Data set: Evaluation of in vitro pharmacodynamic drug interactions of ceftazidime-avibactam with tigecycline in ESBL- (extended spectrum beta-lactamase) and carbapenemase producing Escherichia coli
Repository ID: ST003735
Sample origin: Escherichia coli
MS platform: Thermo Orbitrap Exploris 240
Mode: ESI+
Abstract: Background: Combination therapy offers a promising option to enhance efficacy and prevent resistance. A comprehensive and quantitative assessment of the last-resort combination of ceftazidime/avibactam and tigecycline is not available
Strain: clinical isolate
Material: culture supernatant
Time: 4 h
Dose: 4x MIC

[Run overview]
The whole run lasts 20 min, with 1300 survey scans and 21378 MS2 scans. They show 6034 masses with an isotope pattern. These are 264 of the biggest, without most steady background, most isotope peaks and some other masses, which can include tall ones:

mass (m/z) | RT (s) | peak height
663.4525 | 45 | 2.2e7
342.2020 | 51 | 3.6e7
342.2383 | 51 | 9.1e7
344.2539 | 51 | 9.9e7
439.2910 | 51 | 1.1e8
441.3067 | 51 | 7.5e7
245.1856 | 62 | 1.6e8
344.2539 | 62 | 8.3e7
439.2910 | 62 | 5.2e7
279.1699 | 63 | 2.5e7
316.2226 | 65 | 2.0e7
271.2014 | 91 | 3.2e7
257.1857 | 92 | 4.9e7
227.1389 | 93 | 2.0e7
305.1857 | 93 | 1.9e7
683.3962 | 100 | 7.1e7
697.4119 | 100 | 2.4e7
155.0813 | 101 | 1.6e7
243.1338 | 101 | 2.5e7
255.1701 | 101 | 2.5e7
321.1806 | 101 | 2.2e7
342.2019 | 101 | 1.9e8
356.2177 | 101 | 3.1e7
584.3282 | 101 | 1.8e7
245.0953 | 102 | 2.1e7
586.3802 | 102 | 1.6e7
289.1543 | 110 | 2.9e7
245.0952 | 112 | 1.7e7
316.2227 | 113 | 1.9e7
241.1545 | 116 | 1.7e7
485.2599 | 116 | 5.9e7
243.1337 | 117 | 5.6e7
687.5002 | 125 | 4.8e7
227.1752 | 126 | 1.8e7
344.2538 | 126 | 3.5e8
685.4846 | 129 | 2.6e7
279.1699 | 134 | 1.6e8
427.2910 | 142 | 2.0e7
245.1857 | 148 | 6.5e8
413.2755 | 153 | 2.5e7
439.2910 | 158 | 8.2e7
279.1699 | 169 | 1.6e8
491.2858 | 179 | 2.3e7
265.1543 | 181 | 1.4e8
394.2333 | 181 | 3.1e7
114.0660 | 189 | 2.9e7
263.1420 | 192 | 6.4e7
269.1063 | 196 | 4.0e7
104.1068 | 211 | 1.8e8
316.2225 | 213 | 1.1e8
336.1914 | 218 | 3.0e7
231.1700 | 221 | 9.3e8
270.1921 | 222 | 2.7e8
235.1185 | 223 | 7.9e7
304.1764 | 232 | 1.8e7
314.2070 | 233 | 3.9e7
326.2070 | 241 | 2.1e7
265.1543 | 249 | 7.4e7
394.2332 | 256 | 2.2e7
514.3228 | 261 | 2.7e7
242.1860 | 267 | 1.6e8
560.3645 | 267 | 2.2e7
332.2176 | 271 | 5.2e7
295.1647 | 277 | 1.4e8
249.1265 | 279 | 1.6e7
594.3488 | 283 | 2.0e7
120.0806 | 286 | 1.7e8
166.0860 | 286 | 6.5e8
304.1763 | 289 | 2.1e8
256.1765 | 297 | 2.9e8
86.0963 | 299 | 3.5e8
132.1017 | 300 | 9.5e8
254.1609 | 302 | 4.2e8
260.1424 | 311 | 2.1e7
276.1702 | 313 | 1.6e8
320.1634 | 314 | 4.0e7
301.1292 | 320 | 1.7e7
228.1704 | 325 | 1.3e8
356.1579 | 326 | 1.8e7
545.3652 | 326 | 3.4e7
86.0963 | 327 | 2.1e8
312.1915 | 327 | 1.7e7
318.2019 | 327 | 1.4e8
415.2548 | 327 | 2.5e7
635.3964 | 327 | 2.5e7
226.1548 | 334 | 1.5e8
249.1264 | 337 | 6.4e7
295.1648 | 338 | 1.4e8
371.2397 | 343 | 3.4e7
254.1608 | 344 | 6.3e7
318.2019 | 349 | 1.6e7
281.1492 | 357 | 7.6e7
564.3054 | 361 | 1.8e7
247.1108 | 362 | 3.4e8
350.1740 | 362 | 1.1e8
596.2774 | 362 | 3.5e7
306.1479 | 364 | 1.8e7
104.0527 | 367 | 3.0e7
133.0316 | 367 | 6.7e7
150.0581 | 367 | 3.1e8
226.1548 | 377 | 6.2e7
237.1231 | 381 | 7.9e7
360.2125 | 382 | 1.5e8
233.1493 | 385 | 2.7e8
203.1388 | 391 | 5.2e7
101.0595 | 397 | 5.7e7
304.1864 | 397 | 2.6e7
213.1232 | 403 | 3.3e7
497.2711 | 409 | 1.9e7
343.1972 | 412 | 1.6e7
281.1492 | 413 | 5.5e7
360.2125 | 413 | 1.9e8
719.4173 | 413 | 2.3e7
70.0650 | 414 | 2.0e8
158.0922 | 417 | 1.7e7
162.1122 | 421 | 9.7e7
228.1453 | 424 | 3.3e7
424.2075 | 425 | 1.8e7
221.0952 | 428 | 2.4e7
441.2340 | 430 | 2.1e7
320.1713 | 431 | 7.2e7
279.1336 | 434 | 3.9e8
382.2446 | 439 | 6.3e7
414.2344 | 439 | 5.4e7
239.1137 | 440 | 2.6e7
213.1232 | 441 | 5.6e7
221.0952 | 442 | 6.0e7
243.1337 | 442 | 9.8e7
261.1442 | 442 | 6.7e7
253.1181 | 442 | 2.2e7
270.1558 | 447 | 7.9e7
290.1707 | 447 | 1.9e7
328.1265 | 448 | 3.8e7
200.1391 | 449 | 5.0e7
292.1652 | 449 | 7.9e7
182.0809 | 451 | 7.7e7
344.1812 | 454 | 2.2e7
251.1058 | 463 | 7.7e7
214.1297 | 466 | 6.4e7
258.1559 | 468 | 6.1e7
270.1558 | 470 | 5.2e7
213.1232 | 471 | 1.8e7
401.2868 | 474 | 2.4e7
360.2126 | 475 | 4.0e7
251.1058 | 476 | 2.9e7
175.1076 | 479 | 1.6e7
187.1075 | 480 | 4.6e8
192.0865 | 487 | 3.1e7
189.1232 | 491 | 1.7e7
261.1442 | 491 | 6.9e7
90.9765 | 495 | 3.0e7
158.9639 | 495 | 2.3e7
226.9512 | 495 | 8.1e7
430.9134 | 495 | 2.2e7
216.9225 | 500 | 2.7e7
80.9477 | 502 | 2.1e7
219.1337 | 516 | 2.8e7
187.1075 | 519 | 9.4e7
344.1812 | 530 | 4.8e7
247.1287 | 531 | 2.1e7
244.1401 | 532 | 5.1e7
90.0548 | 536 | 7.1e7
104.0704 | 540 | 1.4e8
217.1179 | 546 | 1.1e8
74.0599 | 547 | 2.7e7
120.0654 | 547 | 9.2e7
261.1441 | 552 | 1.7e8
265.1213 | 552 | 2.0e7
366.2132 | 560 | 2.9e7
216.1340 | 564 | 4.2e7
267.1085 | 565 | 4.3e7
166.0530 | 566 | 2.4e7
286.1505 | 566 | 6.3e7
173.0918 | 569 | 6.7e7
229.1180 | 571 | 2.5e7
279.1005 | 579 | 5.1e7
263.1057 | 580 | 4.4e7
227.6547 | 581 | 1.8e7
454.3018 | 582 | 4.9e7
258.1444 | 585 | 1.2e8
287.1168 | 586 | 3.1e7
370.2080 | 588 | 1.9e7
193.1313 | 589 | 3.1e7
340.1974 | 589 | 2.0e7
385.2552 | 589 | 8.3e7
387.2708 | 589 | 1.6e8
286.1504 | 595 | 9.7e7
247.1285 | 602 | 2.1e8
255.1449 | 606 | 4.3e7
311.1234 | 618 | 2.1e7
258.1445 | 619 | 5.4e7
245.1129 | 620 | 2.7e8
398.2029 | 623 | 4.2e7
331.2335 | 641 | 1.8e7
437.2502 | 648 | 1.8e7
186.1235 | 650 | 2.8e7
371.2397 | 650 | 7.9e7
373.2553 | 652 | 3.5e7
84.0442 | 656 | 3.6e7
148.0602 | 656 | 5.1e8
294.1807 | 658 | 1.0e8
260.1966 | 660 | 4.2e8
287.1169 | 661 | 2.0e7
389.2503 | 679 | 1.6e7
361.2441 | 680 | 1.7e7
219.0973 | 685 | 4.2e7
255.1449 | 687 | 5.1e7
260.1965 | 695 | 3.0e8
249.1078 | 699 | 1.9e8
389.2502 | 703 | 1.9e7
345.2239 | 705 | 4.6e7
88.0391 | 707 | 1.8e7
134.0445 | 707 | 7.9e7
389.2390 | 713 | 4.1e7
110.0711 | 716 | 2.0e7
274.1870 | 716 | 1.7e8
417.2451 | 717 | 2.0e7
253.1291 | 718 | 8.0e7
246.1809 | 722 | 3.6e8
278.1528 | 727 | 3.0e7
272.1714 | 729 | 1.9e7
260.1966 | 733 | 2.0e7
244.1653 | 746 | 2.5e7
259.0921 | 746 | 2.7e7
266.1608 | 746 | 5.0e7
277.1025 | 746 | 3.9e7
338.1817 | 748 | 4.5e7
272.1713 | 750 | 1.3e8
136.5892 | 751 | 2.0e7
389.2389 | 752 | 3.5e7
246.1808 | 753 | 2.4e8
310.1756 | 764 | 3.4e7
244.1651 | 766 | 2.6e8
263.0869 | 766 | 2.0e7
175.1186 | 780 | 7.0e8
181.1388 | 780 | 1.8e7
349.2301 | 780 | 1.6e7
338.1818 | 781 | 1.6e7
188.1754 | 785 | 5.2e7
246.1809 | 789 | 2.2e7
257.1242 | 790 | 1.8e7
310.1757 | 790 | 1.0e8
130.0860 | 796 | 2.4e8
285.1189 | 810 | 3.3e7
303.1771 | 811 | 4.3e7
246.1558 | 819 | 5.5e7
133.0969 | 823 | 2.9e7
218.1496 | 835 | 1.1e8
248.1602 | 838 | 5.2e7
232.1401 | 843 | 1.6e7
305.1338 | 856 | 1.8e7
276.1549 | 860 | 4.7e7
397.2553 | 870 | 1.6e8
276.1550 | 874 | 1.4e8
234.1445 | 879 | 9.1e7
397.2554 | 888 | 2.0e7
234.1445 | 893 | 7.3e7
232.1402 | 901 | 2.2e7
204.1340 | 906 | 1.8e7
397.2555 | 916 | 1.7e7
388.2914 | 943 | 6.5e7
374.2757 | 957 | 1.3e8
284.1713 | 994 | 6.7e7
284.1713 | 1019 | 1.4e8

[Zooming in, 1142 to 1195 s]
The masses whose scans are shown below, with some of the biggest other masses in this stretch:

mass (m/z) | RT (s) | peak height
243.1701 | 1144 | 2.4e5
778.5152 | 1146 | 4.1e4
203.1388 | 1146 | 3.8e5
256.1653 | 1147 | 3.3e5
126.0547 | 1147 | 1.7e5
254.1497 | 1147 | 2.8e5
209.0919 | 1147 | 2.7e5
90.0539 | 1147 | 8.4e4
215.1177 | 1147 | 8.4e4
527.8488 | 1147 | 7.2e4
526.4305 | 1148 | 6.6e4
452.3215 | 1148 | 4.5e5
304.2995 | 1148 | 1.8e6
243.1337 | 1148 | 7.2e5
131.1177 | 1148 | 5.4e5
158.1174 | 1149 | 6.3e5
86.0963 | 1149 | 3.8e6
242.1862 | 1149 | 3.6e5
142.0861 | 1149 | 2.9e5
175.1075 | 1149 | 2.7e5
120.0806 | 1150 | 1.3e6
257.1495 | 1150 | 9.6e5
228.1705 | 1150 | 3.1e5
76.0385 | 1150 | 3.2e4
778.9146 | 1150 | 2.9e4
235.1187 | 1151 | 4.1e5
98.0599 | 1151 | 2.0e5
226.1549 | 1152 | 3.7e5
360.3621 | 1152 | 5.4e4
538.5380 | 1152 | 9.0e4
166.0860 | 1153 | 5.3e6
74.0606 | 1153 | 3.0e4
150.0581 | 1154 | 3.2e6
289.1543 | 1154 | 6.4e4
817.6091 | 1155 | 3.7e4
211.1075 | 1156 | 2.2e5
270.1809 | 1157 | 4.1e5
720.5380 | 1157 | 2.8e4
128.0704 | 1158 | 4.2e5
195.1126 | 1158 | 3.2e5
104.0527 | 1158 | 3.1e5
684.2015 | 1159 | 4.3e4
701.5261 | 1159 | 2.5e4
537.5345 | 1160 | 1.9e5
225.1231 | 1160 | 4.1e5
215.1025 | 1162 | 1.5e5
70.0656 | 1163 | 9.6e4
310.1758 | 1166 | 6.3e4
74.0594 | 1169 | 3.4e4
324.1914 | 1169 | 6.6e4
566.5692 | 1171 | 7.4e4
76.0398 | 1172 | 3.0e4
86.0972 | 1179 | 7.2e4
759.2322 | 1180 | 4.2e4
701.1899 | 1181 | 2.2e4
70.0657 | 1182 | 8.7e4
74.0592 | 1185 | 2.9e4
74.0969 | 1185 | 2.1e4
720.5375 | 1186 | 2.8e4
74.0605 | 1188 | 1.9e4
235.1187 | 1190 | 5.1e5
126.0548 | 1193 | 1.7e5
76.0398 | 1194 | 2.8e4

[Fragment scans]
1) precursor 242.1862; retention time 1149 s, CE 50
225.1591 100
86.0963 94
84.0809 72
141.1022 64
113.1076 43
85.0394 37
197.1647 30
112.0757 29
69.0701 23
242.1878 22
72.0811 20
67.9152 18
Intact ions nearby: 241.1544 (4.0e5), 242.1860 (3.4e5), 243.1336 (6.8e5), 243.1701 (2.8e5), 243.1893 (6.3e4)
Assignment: Ion formula C12H24N3O2+; adduct and structure open. Estimated probability 0.98.
Fragment ions:
- m/z 69.0701 C5H9+
- m/z 72.0811 C4H10N+
- m/z 84.0809 C5H10N+
- m/z 85.0394 C3H5N2O+
- m/z 86.0963 C5H12N+
- m/z 112.0757 C6H10NO+
- m/z 113.1076 C6H13N2+
- m/z 141.1022 C7H13N2O+
- m/z 197.1647 C11H21N2O+
- m/z 225.1591 C12H21N2O2+
- m/z 242.1878 precursor

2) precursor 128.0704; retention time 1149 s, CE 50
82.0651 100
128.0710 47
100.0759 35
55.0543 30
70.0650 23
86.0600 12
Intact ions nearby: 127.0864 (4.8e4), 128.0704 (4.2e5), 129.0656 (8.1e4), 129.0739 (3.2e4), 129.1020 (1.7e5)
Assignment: Ion C6H10NO2+, likely [M+H]+ of C6H9NO2; structure open. Estimated probability 0.85.
Fragment ions:
- m/z 55.0543 C4H7+
- m/z 70.0650 C4H8N+
- m/z 82.0651 C5H8N+
- m/z 86.0600 C4H8NO+
- m/z 100.0759 C5H10NO+
- m/z 128.0710 precursor

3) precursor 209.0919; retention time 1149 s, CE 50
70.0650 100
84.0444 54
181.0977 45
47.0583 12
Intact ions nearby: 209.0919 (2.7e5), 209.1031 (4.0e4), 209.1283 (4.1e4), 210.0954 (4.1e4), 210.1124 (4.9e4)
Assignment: Ion formula C10H13N2O3+; adduct and structure open. Estimated probability 1.00. Likely class: Carboxylic acids and derivatives.
Structure candidates, most likely first:
- 1,7-diazatricyclo[7.3.0.03,7]dodecane-2,6,8-trione, O=C1C2CCC(=O)N2C(=O)C2CCCN12 as [M+H]+, p=0.21
- Cyclo(Pro-Glu), O=C(O)CCC1NC(=O)C2CCCN2C1=O as [M+H-H2O]+, p=0.10
- PyroGlu-Pro, O=C1CCC(C(=O)N2CCCC2C(=O)O)N1 as [M+H-H2O]+, p=0.06
- not listed, p=0.63
Fragment ions:
- m/z 70.0650 C4H8N+
- m/z 84.0444 C4H6NO+
- m/z 181.0977 C9H13N2O2+

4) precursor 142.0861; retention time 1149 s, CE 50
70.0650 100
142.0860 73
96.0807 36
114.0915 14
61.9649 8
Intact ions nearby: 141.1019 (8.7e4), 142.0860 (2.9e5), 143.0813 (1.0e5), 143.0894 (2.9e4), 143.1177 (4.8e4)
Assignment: Ion formula C7H12NO2+; adduct and structure open. Estimated probability 1.00.
Structure candidates for C7H11NO2 [M+H]+, most likely first:
- CC1OC(=O)C2CCCN12, p=0.18
- not listed, p=0.82
Fragment ions:
- m/z 70.0650 C4H8N+
- m/z 96.0807 C6H10N+
- m/z 114.0915 C6H12NO+
- m/z 142.0860 precursor

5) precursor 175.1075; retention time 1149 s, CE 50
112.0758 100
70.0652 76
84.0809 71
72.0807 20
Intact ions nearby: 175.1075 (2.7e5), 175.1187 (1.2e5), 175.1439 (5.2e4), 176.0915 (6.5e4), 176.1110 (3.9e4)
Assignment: Ion formula C7H15N2O3+; adduct and structure open. Estimated probability 0.99.
Structure candidates for C7H14N2O3 [M+H]+, most likely first:
- N-epsilon-Formyl-L-lysine, NC(CCCCNC=O)C(=O)O, p=0.20
- not listed, p=0.80
Fragment ions:
- m/z 70.0652 C4H8N+
- m/z 72.0807 C4H10N+
- m/z 84.0809 C5H10N+
- m/z 112.0758 C6H10NO+

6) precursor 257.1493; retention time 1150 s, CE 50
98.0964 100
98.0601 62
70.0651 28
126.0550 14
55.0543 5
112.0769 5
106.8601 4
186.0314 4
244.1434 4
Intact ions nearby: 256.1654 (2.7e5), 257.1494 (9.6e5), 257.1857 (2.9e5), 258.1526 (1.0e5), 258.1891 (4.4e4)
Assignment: Ion C12H21N2O4+, likely [M+H]+ of C12H20N2O4; structure open. Estimated probability 0.75. Likely class: Carboxylic acids and derivatives.
Structure candidates for C12H20N2O4 [M+H]+, most likely first:
- CCC(C)C(NC(=O)CN1CCCC1=O)C(=O)O, p=0.10
- CC(C)CC(NC(=O)C1CCCN1C=O)C(=O)O (in silico), p=0.06
- CCC(C)C(NC(=O)C1CCCN1C=O)C(=O)O (in silico), p=0.05
- CC(C)CC(NC(=O)CN1CCCC1=O)C(=O)O, p=0.03
- not listed, p=0.76
Fragment ions:
- m/z 55.0543 C4H7+
- m/z 70.0651 C4H8N+
- m/z 98.0601 C5H8NO+
- m/z 98.0964 C6H12N+
- m/z 126.0550 C6H8NO2+

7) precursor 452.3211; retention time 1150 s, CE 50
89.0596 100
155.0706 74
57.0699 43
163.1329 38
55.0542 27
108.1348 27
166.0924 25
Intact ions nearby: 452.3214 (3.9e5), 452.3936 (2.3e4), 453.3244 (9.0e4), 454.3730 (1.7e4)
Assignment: [M+NH4]+ of C22H42O8: Bis[2-(2-butoxyethoxy)ethyl] hexandioate, CCCCOCCOCCOC(=O)CCCCC(=O)OCCOCCOCCCC, or an isomer much like it. Estimated probability 0.91.
Structure candidates for C22H42O8 [M+NH4]+, most likely first:
- Bis[2-(2-butoxyethoxy)ethyl] hexandioate, CCCCOCCOCCOC(=O)CCCCC(=O)OCCOCCOCCCC, p=0.45
- not listed, p=0.55
Fragment ions:
- m/z 55.0542 C4H7+
- m/z 57.0699 C4H9+
- m/z 89.0596 C4H9O2+
- m/z 155.0706 C8H11O3+
- m/z 163.1329 C8H19O3+

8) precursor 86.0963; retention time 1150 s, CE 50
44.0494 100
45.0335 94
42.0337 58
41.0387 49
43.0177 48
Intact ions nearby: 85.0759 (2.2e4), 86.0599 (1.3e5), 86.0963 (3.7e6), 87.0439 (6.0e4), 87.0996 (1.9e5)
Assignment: Ion formula C5H12N+; adduct and structure open. May be an in-source fragment. Estimated probability 0.98.
Fragment ions:
- m/z 41.0387 C3H5+
- m/z 42.0337 C2H4N+
- m/z 44.0494 C2H6N+

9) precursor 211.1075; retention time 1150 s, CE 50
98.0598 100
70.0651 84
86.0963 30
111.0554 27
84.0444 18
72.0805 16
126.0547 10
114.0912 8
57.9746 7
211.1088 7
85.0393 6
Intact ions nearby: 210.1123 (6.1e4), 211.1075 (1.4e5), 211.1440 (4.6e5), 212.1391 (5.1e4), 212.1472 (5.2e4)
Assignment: Ion formula C10H15N2O3+; adduct and structure open. Estimated probability 0.99.
Structure candidates for C10H14N2O3 [M+H]+, most likely first:
- Cyclic-Pro-hyp, O=C1C2CC(O)CN2C(=O)C2CCCN12, p=0.10
- not listed, p=0.90
Fragment ions:
- m/z 70.0651 C4H8N+
- m/z 72.0805 C4H10N+
- m/z 84.0444 C4H6NO+
- m/z 85.0393 C3H5N2O+
- m/z 86.0963 C5H12N+
- m/z 98.0598 C5H8NO+
- m/z 111.0554 C5H7N2O+
- m/z 114.0912 C6H12NO+
- m/z 126.0547 C6H8NO2+
- m/z 211.1088 precursor

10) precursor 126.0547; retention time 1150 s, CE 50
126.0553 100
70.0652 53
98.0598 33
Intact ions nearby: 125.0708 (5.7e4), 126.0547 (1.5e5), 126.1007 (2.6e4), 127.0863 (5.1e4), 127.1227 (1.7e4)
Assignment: Ion formula C6H8NO2+; adduct and structure open. Estimated probability 1.00.
Fragment ions:
- m/z 70.0652 C4H8N+
- m/z 98.0598 C5H8NO+
- m/z 126.0553 precursor

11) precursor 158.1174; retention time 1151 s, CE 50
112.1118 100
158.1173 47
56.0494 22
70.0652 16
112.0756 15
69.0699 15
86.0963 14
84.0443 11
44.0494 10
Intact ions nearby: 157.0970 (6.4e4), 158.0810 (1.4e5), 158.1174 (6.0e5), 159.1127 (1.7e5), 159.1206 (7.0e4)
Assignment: Ion C8H16NO2+, likely [M+H]+ of C8H15NO2; structure open. Estimated probability 0.85. Likely class: Carboxylic acids and derivatives.
Structure candidates for C8H15NO2 [M+H]+, most likely first:
- 2-(ethenylamino)-4-methylpentanoic acid, C=CNC(CC(C)C)C(=O)O, p=0.19
- 2-methyl-4-(2-methylpropyl)-1,3-oxazolidin-5-one, CC(C)CC1NC(C)OC1=O, p=0.09
- 2-(pentylideneamino)propanoic acid, CCCCC=NC(C)C(=O)O, p=0.06
- C=CNC(C(=O)O)C(C)CC (in silico), p=0.05
- not listed, p=0.61
Fragment ions:
- m/z 44.0494 C2H6N+
- m/z 56.0494 C3H6N+
- m/z 69.0699 C5H9+
- m/z 70.0652 C4H8N+
- m/z 84.0443 C4H6NO+
- m/z 86.0963 C5H12N+
- m/z 112.0756 C6H10NO+
- m/z 112.1118 C7H14N+
- m/z 158.1173 precursor

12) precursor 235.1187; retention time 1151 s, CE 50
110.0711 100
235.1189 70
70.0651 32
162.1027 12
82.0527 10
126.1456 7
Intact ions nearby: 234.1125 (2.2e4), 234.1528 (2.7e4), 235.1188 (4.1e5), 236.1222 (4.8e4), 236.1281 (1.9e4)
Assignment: Ion formula C11H15N4O2+; adduct and structure open. Estimated probability 1.00. Likely class: Carboxylic acids and derivatives.
Fragment ions:
- m/z 70.0651 C4H8N+
- m/z 110.0711 C5H8N3+
- m/z 162.1027 C9H12N3+
- m/z 235.1189 precursor

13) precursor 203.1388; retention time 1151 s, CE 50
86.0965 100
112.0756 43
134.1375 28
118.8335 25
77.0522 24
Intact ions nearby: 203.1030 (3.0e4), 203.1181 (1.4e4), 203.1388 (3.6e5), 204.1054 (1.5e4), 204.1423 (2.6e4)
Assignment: Ion formula C9H19N2O3+; adduct and structure open. Estimated probability 0.96. Likely class: Carboxylic acids and derivatives.
Structure candidates for C9H18N2O3 [M+H]+, most likely first:
- Leu-ala, CC(C)CC(N)C(=O)NC(C)C(=O)O, p=0.10
- Ala-Ile, CCC(C)C(NC(=O)C(C)N)C(=O)O, p=0.04
- not listed, p=0.86
Fragment ions:
- m/z 86.0965 C5H12N+
- m/z 112.0756 C6H10NO+

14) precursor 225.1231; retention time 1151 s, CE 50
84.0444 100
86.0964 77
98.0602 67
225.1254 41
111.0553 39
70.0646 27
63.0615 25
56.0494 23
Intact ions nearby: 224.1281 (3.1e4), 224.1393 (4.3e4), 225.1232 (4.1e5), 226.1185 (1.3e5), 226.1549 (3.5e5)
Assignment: Ion formula C11H17N2O3+; adduct and structure open. Estimated probability 1.00.
Fragment ions:
- m/z 56.0494 C3H6N+
- m/z 70.0646 C4H8N+
- m/z 84.0444 C4H6NO+
- m/z 86.0964 C5H12N+
- m/z 98.0602 C5H8NO+
- m/z 111.0553 C5H7N2O+
- m/z 225.1254 precursor

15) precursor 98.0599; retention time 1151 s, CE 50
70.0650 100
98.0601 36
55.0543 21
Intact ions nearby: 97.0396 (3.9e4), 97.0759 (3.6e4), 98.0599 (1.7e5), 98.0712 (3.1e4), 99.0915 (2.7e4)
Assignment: Ion formula C5H8NO+; adduct and structure open. Estimated probability 1.00.
Structure candidates for C5H9NO2 [M+H-H2O]+, most likely first:
- Proline, O=C(O)C1CCCN1, p=0.18
- not listed, p=0.82
Fragment ions:
- m/z 55.0543 C4H7+
- m/z 70.0650 C4H8N+
- m/z 98.0601 precursor

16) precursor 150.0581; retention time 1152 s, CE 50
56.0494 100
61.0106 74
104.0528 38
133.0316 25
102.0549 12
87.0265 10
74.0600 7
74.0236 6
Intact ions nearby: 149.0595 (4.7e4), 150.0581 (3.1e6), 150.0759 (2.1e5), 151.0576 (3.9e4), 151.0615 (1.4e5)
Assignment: [M+H]+ of Methionine (C5H11NO2S); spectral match. CSCCC(N)C(=O)O. Compound class: Organic acids and derivatives / Carboxylic acids and derivatives.
Fragment ions:
- m/z 56.0494 C3H6N+
- m/z 61.0106 C2H5S+
- m/z 74.0236 C2H4NO2+
- m/z 74.0600 C3H8NO+
- m/z 87.0265 C4H7S+
- m/z 102.0549 C4H8NO2+
- m/z 104.0528 C4H10NS+
- m/z 133.0316 C5H9O2S+

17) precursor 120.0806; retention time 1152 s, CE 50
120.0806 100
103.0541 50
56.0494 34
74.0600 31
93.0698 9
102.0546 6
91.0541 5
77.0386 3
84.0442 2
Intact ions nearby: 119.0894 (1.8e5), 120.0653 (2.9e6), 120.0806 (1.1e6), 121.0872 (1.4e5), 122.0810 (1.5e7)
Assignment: Ion formula C8H10N+; adduct and structure open. May be an in-source fragment. Estimated probability 1.00.
Fragment ions:
- m/z 56.0494 C3H6N+
- m/z 77.0386 C6H5+
- m/z 91.0541 C7H7+
- m/z 93.0698 C7H9+
- m/z 103.0541 C8H7+
- m/z 120.0806 precursor

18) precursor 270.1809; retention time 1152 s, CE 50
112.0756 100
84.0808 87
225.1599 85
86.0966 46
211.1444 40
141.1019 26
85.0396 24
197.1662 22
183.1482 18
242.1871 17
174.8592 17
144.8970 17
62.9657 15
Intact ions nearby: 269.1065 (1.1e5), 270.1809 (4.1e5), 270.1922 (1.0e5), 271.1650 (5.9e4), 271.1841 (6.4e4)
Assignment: Ion formula C13H24N3O3+; adduct and structure open. Estimated probability 0.94. Likely class: Carboxylic acids and derivatives.
Fragment ions:
- m/z 84.0808 C5H10N+
- m/z 85.0396 C3H5N2O+
- m/z 86.0966 C5H12N+
- m/z 112.0756 C6H10NO+
- m/z 141.1019 C7H13N2O+
- m/z 183.1482 C10H19N2O+
- m/z 211.1444 C11H19N2O2+
- m/z 225.1599 C12H21N2O2+

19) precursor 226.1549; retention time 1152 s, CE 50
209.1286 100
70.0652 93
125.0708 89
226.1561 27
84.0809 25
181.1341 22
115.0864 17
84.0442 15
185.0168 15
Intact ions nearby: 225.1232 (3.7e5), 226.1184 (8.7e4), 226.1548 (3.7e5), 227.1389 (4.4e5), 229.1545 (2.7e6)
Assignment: Ion formula C11H20N3O2+; adduct and structure open. Estimated probability 0.99. Likely class: Carboxylic acids and derivatives.
Fragment ions:
- m/z 70.0652 C4H8N+
- m/z 84.0442 C4H6NO+
- m/z 84.0809 C5H10N+
- m/z 115.0864 C5H11N2O+
- m/z 125.0708 C6H9N2O+
- m/z 181.1341 C10H17N2O+
- m/z 209.1286 C11H17N2O2+
- m/z 226.1561 precursor

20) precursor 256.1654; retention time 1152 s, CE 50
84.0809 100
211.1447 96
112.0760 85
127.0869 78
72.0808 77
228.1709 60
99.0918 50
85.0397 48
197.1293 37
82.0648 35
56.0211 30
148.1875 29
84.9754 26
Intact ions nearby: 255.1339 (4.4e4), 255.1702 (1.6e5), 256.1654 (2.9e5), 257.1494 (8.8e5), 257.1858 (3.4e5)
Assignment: Ion formula C12H22N3O3+; adduct and structure open. Estimated probability 0.99.
Fragment ions:
- m/z 72.0808 C4H10N+
- m/z 82.0648 C5H8N+
- m/z 84.0809 C5H10N+
- m/z 85.0397 C3H5N2O+
- m/z 99.0918 C5H11N2+
- m/z 112.0760 C6H10NO+
- m/z 127.0869 C6H11N2O+
- m/z 211.1447 C11H19N2O2+
- m/z 228.1709 C11H22N3O2+

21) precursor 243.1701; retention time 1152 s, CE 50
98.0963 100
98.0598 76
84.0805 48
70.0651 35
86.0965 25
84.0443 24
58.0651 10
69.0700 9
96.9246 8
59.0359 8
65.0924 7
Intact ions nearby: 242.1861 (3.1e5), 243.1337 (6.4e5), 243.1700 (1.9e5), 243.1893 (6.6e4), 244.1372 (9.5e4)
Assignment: Ion formula C12H23N2O3+; adduct and structure open. Estimated probability 0.96.
Fragment ions:
- m/z 58.0651 C3H8N+
- m/z 69.0700 C5H9+
- m/z 70.0651 C4H8N+
- m/z 84.0443 C4H6NO+
- m/z 84.0805 C5H10N+
- m/z 86.0965 C5H12N+
- m/z 98.0598 C5H8NO+
- m/z 98.0963 C6H12N+

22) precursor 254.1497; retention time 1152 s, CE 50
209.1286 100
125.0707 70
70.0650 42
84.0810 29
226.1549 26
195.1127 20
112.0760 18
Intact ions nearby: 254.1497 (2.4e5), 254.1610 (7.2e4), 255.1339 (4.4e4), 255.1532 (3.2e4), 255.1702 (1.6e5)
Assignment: Ion formula C12H20N3O3+; adduct and structure open. Estimated probability 0.92.
Fragment ions:
- m/z 70.0650 C4H8N+
- m/z 84.0810 C5H10N+
- m/z 112.0760 C6H10NO+
- m/z 125.0707 C6H9N2O+
- m/z 195.1127 C10H15N2O2+
- m/z 209.1286 C11H17N2O2+
- m/z 226.1549 C11H20N3O2+

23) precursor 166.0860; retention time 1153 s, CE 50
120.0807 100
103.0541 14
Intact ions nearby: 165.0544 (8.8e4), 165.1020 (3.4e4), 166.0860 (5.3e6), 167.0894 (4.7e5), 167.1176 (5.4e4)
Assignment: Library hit: Phenylalanine; C9H11NO2; [M+H]+; NC(Cc1ccccc1)C(=O)O. (Carboxylic acids and derivatives).
Fragment ions:
- m/z 103.0541 C8H7+
- m/z 120.0807 C8H10N+

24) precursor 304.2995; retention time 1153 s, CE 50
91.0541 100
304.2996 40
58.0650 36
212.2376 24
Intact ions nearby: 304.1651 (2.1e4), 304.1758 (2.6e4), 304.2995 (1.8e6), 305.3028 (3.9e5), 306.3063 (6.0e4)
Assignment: Ion formula C21H38N+; adduct and structure open. Estimated probability 1.00. Likely class: Benzene and substituted derivatives.
Fragment ions:
- m/z 58.0650 C3H8N+
- m/z 91.0541 C7H7+
- m/z 212.2376 C14H30N+
- m/z 304.2996 precursor

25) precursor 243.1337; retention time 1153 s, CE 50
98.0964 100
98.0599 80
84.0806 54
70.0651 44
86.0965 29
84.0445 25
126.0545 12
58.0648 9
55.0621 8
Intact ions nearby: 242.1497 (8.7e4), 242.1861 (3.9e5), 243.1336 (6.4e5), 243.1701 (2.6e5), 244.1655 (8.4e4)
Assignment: Ion formula C11H19N2O4+; adduct and structure open. Estimated probability 0.99.
Fragment ions:
- m/z 58.0648 C3H8N+
- m/z 70.0651 C4H8N+
- m/z 84.0445 C4H6NO+
- m/z 84.0806 C5H10N+
- m/z 86.0965 C5H12N+
- m/z 98.0599 C5H8NO+
- m/z 98.0964 C6H12N+
- m/z 126.0545 C6H8NO2+

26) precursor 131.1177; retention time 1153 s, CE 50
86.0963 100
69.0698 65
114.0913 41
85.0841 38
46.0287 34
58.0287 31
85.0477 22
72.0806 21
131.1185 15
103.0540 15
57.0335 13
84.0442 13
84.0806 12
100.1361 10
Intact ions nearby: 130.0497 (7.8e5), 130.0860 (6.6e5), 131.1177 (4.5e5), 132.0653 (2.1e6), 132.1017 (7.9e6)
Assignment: Ion C6H15N2O+, likely [M+H]+ of C6H14N2O; structure open. Estimated probability 0.97.
Structure candidates for C6H14N2O [M+H]+, most likely first:
- N-(5-aminopentyl)formamide, NCCCCCNC=O, p=0.45
- not listed, p=0.55
Fragment ions:
- m/z 46.0287 CH4NO+
- m/z 57.0335 C3H5O+
- m/z 58.0287 C2H4NO+
- m/z 69.0698 C5H9+
- m/z 72.0806 C4H10N+
- m/z 84.0806 C5H10N+
- m/z 86.0963 C5H12N+
- m/z 114.0913 C6H12NO+
- m/z 131.1185 precursor

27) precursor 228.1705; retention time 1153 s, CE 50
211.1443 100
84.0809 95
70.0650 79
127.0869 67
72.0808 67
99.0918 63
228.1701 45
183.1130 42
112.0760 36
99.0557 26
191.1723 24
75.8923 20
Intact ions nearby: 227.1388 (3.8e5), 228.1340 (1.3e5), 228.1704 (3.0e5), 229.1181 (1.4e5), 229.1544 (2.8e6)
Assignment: Ion formula C11H22N3O2+; adduct and structure open. Estimated probability 0.97.
Fragment ions:
- m/z 70.0650 C4H8N+
- m/z 72.0808 C4H10N+
- m/z 84.0809 C5H10N+
- m/z 99.0557 C4H7N2O+
- m/z 99.0918 C5H11N2+
- m/z 112.0760 C6H10NO+
- m/z 127.0869 C6H11N2O+
- m/z 183.1130 C9H15N2O2+
- m/z 211.1443 C11H19N2O2+
- m/z 228.1701 precursor

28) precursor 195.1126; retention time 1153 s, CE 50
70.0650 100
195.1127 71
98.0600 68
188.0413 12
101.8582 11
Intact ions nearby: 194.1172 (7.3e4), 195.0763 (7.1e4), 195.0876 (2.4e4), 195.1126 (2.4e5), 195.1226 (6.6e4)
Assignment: Ion formula C10H15N2O2+; adduct and structure open. Estimated probability 1.00.
Fragment ions:
- m/z 70.0650 C4H8N+
- m/z 98.0600 C5H8NO+
- m/z 195.1127 precursor

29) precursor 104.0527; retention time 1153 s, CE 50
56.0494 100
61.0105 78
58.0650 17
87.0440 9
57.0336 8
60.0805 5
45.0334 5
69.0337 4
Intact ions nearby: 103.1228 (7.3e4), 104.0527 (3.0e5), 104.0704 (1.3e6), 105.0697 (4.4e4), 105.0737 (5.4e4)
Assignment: Ion formula C4H10NS+; adduct and structure open. May be an in-source fragment. Estimated probability 1.00.
Fragment ions:
- m/z 56.0494 C3H6N+
- m/z 58.0650 C3H8N+
- m/z 60.0805 C3H10N+
- m/z 61.0105 C2H5S+

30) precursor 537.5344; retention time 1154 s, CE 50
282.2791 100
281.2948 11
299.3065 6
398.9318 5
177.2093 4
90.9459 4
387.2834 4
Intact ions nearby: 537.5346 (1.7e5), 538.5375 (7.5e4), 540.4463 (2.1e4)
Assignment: Ion C34H69N2O2+, likely [M+H]+ of C34H68N2O2; structure open. Estimated probability 0.97. Likely class: Fatty Acyls.
Structure candidates for C34H68N2O2 [M+H]+, most likely first:
- N-[2-(hexadecanoylamino)ethyl]hexadecanamide, CCCCCCCCCCCCCCCC(=O)NCCNC(=O)CCCCCCCCCCCCCCC, p=0.55
- 2-hexyl-N-[2-(2-hexyldecanoylamino)ethyl]decanamide, CCCCCCCCC(CCCCCC)C(=O)NCCNC(=O)C(CCCCCC)CCCCCCCC, p=0.04
- not listed, p=0.41
Fragment ions:
- m/z 281.2948 C18H37N2+
- m/z 282.2791 C18H36NO+

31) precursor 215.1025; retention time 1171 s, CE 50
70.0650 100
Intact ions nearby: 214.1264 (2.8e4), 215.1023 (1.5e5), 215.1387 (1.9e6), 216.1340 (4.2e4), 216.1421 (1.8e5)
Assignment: Ion C9H15N2O4+, likely [M+H]+ of C9H14N2O4; structure open. Estimated probability 0.94. Likely class: Carboxylic acids and derivatives.
Fragment ions:
- m/z 70.0650 C4H8N+

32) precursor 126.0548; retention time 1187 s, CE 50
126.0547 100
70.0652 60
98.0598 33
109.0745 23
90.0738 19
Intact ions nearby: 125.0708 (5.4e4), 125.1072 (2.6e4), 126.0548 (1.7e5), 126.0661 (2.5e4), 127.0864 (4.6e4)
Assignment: Ion formula C6H8NO2+; adduct and structure open. Estimated probability 0.99.
Fragment ions:
- m/z 70.0652 C4H8N+
- m/z 98.0598 C5H8NO+
- m/z 126.0547 precursor

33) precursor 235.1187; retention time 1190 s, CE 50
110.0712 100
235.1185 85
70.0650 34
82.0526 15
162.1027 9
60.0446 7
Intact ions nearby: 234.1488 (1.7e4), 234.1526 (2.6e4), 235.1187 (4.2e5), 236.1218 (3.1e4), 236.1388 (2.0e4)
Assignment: Ion formula C11H15N4O2+; adduct and structure open. Estimated probability 1.00. Likely class: Carboxylic acids and derivatives.
Fragment ions:
- m/z 60.0446 C2H6NO+
- m/z 70.0650 C4H8N+
- m/z 110.0712 C5H8N3+
- m/z 162.1027 C9H12N3+
- m/z 235.1185 precursor

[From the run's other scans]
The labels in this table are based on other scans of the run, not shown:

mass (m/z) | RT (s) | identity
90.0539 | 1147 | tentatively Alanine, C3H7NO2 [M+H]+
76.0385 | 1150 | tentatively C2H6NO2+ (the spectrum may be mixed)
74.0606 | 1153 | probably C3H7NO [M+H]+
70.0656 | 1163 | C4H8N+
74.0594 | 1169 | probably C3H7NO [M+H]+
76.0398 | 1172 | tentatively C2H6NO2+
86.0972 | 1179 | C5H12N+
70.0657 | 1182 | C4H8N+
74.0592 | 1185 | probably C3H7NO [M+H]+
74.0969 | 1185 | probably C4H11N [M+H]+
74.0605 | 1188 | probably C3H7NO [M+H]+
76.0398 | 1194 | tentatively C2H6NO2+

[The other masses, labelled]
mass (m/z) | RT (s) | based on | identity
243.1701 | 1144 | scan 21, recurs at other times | C12H23N2O3+ (perhaps background, or a peak's tail)
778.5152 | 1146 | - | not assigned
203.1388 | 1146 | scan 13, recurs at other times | C9H19N2O3+ (perhaps background, or a peak's tail)
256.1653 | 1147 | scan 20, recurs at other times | C12H22N3O3+ (perhaps background, or a peak's tail)
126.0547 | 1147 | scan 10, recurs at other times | C6H8NO2+ (perhaps background, or a peak's tail)
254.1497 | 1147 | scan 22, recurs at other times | C12H20N3O3+ (perhaps background, or a peak's tail)
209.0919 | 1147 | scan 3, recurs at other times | C10H13N2O3+ (perhaps background, or a peak's tail)
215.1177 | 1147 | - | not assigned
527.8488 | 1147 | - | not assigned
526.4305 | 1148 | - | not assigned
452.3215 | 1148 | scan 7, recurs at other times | Bis[2-(2-butoxyethoxy)ethyl] hexandioate or an isomer, C22H42O8 [M+NH4]+, usually a lab contaminant (perhaps background, or a peak's tail)
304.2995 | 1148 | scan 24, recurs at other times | C21H38N+ (perhaps background, or a peak's tail)
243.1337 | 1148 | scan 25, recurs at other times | C11H19N2O4+ (perhaps background, or a peak's tail)
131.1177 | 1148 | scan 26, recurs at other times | probably C6H14N2O [M+H]+ (perhaps background, or a peak's tail)
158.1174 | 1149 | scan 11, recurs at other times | probably C8H15NO2 [M+H]+ (perhaps background, or a peak's tail)
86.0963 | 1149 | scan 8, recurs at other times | C5H12N+ (perhaps background, or a peak's tail)
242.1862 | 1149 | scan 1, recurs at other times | C12H24N3O2+ (perhaps background, or a peak's tail)
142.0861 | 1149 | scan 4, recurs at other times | C7H12NO2+ (perhaps background, or a peak's tail)
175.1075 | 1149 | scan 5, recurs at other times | C7H15N2O3+ (perhaps background, or a peak's tail)
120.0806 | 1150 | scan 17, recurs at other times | C8H10N+ (perhaps background, or a peak's tail)
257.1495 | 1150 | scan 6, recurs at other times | probably C12H20N2O4 [M+H]+ (perhaps background, or a peak's tail)
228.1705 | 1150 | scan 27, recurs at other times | C11H22N3O2+ (perhaps background, or a peak's tail)
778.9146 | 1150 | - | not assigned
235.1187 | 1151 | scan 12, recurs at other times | C11H15N4O2+ (perhaps background, or a peak's tail)
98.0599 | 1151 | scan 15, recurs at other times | C5H8NO+ (perhaps background, or a peak's tail)
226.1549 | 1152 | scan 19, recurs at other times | C11H20N3O2+ (perhaps background, or a peak's tail)
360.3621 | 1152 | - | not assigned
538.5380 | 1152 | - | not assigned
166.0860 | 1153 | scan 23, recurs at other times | putatively Phenylalanine, C9H11NO2 [M+H]+ (perhaps background, or a peak's tail)
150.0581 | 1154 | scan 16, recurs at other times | putatively Methionine, C5H11NO2S [M+H]+ (perhaps background, or a peak's tail)
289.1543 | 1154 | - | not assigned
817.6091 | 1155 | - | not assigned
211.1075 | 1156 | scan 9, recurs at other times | C10H15N2O3+ (perhaps background, or a peak's tail)
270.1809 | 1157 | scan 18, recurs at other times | C13H24N3O3+ (perhaps background, or a peak's tail)
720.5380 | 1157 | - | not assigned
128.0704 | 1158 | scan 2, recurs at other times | probably C6H9NO2 [M+H]+ (perhaps background, or a peak's tail)
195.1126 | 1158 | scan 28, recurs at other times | C10H15N2O2+ (perhaps background, or a peak's tail)
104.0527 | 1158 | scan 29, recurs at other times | C4H10NS+ (perhaps background, or a peak's tail)
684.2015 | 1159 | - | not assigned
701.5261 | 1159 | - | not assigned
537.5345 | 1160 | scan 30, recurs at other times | probably C34H68N2O2 [M+H]+ (perhaps background, or a peak's tail)
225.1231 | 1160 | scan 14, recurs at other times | C11H17N2O3+ (perhaps background, or a peak's tail)
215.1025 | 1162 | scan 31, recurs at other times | probably C9H14N2O4 [M+H]+ (perhaps background, or a peak's tail)
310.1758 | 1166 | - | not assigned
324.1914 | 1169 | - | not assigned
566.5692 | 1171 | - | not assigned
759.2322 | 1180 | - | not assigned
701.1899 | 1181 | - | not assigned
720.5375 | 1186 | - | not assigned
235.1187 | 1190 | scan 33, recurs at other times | C11H15N4O2+ (perhaps background, or a peak's tail)
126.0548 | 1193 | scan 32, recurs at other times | C6H8NO2+ (perhaps background, or a peak's tail)